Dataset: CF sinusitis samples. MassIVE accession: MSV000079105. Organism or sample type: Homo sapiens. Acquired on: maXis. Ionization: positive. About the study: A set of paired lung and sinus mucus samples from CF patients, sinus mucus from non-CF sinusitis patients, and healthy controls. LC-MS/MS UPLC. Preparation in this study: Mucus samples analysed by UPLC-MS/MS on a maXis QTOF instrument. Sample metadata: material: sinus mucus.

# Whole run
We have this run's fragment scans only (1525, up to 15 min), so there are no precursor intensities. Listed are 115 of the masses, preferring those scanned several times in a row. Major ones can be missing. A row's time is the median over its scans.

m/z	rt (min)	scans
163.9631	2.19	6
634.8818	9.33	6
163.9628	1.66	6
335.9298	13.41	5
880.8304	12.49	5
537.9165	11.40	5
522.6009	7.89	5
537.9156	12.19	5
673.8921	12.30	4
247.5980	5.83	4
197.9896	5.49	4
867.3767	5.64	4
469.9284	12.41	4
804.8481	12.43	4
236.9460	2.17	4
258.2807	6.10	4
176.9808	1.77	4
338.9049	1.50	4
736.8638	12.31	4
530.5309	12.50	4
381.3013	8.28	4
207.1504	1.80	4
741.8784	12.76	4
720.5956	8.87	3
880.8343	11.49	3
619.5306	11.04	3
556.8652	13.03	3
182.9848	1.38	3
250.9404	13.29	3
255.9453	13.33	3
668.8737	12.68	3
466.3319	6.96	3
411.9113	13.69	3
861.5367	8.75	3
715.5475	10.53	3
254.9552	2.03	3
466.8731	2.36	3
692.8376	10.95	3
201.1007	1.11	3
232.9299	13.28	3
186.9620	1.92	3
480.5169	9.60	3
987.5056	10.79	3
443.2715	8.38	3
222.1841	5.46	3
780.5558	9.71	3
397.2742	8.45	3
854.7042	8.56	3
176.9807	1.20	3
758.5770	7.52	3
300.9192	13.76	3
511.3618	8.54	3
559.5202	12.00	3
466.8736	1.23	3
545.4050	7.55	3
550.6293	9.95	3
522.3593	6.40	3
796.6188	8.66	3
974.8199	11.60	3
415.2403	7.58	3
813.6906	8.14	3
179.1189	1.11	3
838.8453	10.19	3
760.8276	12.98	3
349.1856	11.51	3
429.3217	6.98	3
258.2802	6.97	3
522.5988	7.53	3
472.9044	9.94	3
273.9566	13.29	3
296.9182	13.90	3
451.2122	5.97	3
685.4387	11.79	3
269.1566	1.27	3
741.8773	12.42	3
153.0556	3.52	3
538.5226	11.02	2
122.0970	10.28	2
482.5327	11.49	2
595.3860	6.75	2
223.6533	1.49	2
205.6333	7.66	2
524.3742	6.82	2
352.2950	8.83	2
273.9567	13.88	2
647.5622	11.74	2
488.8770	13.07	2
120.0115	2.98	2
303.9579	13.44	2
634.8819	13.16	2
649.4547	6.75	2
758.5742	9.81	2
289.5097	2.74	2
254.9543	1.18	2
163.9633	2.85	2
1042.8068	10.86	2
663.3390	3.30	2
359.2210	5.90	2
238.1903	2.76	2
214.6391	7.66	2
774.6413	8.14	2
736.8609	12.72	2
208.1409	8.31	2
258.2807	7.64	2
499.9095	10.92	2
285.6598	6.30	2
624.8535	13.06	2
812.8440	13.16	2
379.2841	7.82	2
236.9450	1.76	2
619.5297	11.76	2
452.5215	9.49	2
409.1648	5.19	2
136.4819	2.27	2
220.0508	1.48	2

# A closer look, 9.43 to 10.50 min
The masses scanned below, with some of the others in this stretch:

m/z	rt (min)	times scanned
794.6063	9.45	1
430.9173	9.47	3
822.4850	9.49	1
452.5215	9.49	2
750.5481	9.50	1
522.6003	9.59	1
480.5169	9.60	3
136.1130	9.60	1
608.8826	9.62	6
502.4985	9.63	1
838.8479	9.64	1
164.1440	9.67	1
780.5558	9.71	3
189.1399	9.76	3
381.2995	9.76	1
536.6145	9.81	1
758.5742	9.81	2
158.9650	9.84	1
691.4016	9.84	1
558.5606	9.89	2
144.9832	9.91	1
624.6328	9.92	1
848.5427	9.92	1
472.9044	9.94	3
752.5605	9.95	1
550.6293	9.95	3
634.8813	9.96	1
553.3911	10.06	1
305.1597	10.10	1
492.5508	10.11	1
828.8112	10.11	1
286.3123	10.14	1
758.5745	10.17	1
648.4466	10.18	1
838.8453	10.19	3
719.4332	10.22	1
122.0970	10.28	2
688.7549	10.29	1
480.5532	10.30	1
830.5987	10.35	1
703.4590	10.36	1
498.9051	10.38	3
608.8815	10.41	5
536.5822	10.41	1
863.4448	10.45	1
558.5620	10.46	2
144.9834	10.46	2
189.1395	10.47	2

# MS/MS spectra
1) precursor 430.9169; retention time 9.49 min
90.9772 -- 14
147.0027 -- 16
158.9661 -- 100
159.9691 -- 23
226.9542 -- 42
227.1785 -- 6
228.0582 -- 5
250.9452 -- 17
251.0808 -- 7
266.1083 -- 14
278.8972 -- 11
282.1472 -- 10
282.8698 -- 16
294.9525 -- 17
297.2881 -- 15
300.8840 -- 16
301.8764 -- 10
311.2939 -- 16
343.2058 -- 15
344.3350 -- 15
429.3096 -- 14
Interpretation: Likely salt cluster ion. A better scan would help confirm this.

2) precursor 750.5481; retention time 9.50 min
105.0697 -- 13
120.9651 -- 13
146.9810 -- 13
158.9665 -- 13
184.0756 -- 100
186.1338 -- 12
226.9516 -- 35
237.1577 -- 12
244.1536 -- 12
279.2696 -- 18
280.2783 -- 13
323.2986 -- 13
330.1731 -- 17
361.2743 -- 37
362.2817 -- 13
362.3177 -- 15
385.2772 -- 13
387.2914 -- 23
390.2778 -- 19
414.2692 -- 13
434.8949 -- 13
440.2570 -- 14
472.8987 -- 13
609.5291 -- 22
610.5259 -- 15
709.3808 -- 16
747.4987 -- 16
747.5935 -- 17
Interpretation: Best ion formula, uncertain: C43H77NO7P+.

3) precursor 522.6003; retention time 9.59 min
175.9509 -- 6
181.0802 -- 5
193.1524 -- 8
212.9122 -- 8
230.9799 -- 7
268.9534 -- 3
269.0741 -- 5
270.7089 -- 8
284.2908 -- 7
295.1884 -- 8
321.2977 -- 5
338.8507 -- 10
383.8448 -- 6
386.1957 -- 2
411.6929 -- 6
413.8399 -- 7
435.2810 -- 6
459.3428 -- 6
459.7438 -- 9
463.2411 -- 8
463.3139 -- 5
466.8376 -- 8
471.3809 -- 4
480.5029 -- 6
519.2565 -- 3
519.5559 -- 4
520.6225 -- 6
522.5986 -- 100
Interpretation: Best ion formula, uncertain: C36H76N+.

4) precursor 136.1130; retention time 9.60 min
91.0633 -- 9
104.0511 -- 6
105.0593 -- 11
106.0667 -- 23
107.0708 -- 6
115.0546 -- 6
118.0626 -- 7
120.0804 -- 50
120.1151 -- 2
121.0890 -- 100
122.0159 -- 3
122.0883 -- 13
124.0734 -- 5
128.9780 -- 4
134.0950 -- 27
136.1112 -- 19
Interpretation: Ion formula C9H14N+; adduct and structure open. A better scan would help confirm this.
Assigned peaks:
120.0804 C8H10N+ (loss of CH4)
121.0890 C8H11N+•
136.1112 precursor

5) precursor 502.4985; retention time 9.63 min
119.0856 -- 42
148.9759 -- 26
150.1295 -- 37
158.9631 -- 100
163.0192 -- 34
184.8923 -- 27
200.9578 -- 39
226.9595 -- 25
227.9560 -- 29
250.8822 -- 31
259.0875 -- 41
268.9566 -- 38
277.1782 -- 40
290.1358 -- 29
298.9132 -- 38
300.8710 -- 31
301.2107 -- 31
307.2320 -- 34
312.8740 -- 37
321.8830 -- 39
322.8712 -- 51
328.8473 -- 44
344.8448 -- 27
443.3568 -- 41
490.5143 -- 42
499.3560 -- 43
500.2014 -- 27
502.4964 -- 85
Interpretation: Best ion formula, uncertain: C32H65NNaO+. Another ion of the same compound would help confirm this. Much of the strong signal is not assigned to this ion.

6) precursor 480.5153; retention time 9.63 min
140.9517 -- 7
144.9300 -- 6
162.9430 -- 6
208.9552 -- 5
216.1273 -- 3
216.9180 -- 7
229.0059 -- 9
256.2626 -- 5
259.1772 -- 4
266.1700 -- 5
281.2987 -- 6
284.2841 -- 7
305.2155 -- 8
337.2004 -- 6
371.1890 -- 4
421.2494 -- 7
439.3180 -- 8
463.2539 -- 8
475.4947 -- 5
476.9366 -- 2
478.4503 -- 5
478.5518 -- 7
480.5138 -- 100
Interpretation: Best ion formula, uncertain: C32H66NO+. A better scan would help confirm this.

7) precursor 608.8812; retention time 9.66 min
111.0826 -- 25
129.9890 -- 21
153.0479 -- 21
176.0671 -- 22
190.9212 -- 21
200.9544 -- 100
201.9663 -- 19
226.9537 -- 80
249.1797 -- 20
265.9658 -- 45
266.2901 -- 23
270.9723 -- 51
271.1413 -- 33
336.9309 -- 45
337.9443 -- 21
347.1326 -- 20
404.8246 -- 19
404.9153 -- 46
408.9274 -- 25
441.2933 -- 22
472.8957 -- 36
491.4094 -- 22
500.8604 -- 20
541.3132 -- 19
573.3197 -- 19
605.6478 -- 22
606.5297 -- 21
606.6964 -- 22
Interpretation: Likely inorganic or metal-containing ion.

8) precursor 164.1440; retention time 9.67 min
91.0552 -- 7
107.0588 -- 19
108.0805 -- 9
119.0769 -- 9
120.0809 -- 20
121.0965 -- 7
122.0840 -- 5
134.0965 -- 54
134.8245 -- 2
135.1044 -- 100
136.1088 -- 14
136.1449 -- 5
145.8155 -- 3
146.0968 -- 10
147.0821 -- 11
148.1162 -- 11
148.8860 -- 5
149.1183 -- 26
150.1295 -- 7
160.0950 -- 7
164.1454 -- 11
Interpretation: Likely formula C11H17N ([M+H]+, ion C11H18N+). A better scan would help confirm this.
Assigned peaks:
91.0552 C7H7+ (loss of C4H11N)
108.0805 C7H10N+ (loss of C4H8)
120.0809 C8H10N+ (loss of C3H8)
134.0965 C9H12N+ (loss of C2H6)
135.1044 C9H13N+•
164.1454 precursor

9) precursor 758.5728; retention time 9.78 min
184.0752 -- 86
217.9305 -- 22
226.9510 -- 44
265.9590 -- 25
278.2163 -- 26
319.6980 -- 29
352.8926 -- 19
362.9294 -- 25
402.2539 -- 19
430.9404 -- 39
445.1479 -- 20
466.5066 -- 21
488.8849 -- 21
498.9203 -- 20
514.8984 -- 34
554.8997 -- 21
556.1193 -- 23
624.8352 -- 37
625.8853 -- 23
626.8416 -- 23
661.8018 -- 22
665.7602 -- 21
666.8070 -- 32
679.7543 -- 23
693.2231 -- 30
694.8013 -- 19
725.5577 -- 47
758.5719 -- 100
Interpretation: phosphatidylcholine; PC 34:2; C42H80NO8P; [M+H]+. Sum composition; the individual chains are not resolved.
Assigned peaks:
184.0752 C5H15NO4P+
758.5719 precursor

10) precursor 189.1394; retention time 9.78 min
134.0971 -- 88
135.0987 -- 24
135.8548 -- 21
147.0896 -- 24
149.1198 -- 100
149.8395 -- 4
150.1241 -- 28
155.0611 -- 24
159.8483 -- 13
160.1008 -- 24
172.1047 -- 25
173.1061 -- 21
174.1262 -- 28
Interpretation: Likely formula C12H16N2 ([M+H]+, ion C12H17N2+). A better scan would help confirm this.
Assigned peaks:
134.0971 C9H12N+ (loss of C3H5N)
149.1198 C10H15N+•
160.1008 C10H12N2+•

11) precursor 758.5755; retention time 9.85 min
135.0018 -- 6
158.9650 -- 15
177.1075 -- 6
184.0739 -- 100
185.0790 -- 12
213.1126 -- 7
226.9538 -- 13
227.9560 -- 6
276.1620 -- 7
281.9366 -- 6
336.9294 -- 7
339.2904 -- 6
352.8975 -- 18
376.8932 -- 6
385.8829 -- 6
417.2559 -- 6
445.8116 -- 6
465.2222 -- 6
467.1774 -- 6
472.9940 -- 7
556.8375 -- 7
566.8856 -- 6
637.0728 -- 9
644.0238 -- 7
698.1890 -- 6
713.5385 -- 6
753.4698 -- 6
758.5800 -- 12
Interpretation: phosphatidylcholine; PC 34:2; C42H80NO8P; [M+H]+.
Assigned peaks:
184.0739 C5H15NO4P+
213.1126 C11H17O4+
276.1620 C16H22NO3+
339.2904 C21H39O3+
758.5800 precursor

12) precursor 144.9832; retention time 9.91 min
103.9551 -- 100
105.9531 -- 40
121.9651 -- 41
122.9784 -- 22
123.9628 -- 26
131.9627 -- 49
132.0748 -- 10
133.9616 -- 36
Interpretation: Likely inorganic or metal-containing ion.

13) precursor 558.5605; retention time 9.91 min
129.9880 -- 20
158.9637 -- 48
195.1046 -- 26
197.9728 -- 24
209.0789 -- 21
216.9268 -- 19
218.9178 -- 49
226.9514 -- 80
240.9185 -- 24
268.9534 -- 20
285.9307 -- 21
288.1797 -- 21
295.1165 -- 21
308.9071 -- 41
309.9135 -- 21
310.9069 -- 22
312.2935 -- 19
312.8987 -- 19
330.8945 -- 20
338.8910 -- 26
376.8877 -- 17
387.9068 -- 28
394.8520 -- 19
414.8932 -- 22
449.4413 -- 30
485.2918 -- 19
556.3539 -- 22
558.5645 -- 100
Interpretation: Likely inorganic or metal-containing ion.

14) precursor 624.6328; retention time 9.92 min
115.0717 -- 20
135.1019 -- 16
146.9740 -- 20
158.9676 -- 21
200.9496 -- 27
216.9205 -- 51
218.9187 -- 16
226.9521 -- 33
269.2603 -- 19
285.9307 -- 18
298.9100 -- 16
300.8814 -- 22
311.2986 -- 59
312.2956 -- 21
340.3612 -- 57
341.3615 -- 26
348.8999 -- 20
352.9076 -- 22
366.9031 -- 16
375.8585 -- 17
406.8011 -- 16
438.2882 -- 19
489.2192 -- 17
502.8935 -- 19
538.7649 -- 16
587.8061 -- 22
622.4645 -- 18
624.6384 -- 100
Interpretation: Likely inorganic or metal-containing ion.

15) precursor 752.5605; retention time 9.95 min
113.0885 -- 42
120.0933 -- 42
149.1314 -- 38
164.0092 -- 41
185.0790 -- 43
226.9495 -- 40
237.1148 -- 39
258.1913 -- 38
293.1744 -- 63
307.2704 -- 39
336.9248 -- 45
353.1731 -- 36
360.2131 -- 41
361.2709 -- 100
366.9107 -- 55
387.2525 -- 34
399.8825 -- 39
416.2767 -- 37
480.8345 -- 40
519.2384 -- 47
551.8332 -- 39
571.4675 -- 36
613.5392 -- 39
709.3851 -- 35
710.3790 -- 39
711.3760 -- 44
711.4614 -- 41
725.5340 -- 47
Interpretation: Best ion formula, uncertain: C43H79NO7P+. A better scan would help confirm this.

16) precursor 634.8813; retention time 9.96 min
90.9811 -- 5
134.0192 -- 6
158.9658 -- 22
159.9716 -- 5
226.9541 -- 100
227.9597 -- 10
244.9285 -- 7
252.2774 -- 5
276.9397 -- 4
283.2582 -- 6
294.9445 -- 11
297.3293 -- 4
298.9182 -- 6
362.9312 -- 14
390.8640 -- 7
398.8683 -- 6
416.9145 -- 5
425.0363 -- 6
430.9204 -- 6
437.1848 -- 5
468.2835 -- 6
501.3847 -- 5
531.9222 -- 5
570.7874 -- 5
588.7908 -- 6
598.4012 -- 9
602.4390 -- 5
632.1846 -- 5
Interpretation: Likely inorganic or metal-containing ion.

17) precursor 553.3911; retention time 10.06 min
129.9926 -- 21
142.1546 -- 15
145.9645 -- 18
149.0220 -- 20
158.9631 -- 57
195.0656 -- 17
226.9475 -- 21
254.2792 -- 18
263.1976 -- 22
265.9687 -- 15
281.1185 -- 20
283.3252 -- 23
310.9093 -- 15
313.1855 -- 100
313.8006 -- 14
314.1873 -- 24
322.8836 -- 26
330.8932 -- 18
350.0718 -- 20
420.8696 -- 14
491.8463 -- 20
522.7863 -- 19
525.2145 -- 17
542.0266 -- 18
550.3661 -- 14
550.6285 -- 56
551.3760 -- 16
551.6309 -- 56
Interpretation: Best ion formula, uncertain: C33H54NaO5+. Much of the strong signal is not assigned to this ion.

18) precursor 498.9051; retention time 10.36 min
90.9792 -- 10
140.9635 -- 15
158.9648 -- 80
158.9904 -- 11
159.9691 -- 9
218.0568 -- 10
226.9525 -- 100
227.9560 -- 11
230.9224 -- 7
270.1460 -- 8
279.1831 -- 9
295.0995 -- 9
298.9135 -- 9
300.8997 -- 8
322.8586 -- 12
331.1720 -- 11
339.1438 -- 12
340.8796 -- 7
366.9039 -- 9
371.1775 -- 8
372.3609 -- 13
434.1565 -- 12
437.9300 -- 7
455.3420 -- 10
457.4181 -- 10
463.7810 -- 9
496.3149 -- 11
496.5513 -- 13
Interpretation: Likely salt cluster ion. A better scan would help confirm this.

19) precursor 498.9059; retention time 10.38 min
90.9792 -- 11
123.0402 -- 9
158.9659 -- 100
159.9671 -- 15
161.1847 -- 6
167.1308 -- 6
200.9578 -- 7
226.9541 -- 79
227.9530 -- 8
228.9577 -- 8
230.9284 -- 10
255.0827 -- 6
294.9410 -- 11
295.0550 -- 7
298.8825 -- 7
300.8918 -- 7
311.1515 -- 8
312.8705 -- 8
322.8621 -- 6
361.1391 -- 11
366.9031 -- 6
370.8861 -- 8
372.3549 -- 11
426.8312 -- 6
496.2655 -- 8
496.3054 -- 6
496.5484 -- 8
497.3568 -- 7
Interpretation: Likely inorganic or metal-containing ion.

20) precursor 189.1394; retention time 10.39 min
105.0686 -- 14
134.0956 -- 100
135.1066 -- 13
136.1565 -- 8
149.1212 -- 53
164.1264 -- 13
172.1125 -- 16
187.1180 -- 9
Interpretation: Ion formula C12H17N2+; adduct and structure open. A better scan would help confirm this.

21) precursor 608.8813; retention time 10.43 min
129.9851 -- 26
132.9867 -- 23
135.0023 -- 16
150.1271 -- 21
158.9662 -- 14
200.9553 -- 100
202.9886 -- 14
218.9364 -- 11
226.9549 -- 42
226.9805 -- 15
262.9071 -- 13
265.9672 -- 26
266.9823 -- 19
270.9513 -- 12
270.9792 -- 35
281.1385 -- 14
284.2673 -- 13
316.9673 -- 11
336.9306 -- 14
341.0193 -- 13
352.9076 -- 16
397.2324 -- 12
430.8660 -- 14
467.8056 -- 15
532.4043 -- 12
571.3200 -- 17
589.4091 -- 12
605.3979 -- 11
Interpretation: Likely inorganic or metal-containing ion.

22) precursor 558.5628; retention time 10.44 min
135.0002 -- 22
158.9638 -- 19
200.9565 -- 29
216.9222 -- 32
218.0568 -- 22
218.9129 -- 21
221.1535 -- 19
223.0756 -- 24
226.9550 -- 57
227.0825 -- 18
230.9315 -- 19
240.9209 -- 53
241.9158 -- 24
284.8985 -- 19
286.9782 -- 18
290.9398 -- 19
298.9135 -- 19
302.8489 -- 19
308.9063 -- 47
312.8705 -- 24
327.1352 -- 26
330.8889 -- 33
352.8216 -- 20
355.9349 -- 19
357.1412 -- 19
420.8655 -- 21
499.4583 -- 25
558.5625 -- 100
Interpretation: Likely inorganic or metal-containing ion.

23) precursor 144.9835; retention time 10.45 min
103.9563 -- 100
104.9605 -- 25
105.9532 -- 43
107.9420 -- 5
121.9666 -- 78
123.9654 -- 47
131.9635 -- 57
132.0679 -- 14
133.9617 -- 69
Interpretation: Likely inorganic or metal-containing ion.

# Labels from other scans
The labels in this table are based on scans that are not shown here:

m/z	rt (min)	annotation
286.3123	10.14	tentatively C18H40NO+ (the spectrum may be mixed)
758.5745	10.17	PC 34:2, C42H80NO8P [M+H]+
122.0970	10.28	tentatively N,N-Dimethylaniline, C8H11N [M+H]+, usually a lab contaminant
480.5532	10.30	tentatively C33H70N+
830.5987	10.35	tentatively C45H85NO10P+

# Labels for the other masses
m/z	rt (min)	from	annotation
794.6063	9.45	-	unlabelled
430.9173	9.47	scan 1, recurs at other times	probably a salt cluster ion (perhaps background, or a peak's tail)
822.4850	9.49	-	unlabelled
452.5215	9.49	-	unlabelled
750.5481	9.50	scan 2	tentatively C43H77NO7P+
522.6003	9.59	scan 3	tentatively C36H76N+
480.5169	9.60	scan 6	tentatively C32H66NO+
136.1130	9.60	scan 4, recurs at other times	probably C9H14N+ (perhaps background, or a peak's tail)
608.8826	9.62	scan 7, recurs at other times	probably an inorganic or metal-containing ion (perhaps background, or a peak's tail)
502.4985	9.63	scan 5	tentatively C32H65NNaO+ (the spectrum may be mixed)
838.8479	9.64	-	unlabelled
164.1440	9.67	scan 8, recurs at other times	probably C11H17N [M+H]+ (perhaps background, or a peak's tail)
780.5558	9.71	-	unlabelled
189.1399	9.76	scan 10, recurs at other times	probably C12H16N2 [M+H]+ (perhaps background, or a peak's tail)
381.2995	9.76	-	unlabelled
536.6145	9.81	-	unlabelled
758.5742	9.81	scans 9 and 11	PC 34:2, C42H80NO8P [M+H]+
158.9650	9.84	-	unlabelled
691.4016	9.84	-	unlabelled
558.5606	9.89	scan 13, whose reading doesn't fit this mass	unlabelled
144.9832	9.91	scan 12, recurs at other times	probably an inorganic or metal-containing ion (perhaps background, or a peak's tail)
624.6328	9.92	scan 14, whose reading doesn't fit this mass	unlabelled
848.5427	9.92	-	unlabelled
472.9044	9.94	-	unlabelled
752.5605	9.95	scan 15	tentatively C43H79NO7P+
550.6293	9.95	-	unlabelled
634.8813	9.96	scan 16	probably an inorganic or metal-containing ion
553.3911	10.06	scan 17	tentatively C33H54NaO5+ (the spectrum may be mixed)
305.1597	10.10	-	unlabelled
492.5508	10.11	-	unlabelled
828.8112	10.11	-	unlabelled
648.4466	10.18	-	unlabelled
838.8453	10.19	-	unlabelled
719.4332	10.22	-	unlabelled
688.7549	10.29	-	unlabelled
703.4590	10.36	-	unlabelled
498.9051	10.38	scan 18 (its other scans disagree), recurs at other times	probably a salt cluster ion (perhaps background, or a peak's tail)
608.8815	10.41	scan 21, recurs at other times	probably an inorganic or metal-containing ion (perhaps background, or a peak's tail)
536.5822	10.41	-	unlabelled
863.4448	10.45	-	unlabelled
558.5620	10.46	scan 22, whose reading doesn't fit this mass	unlabelled
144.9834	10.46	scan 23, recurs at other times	probably an inorganic or metal-containing ion (perhaps background, or a peak's tail)
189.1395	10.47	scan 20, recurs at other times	probably C12H17N2+ (perhaps background, or a peak's tail)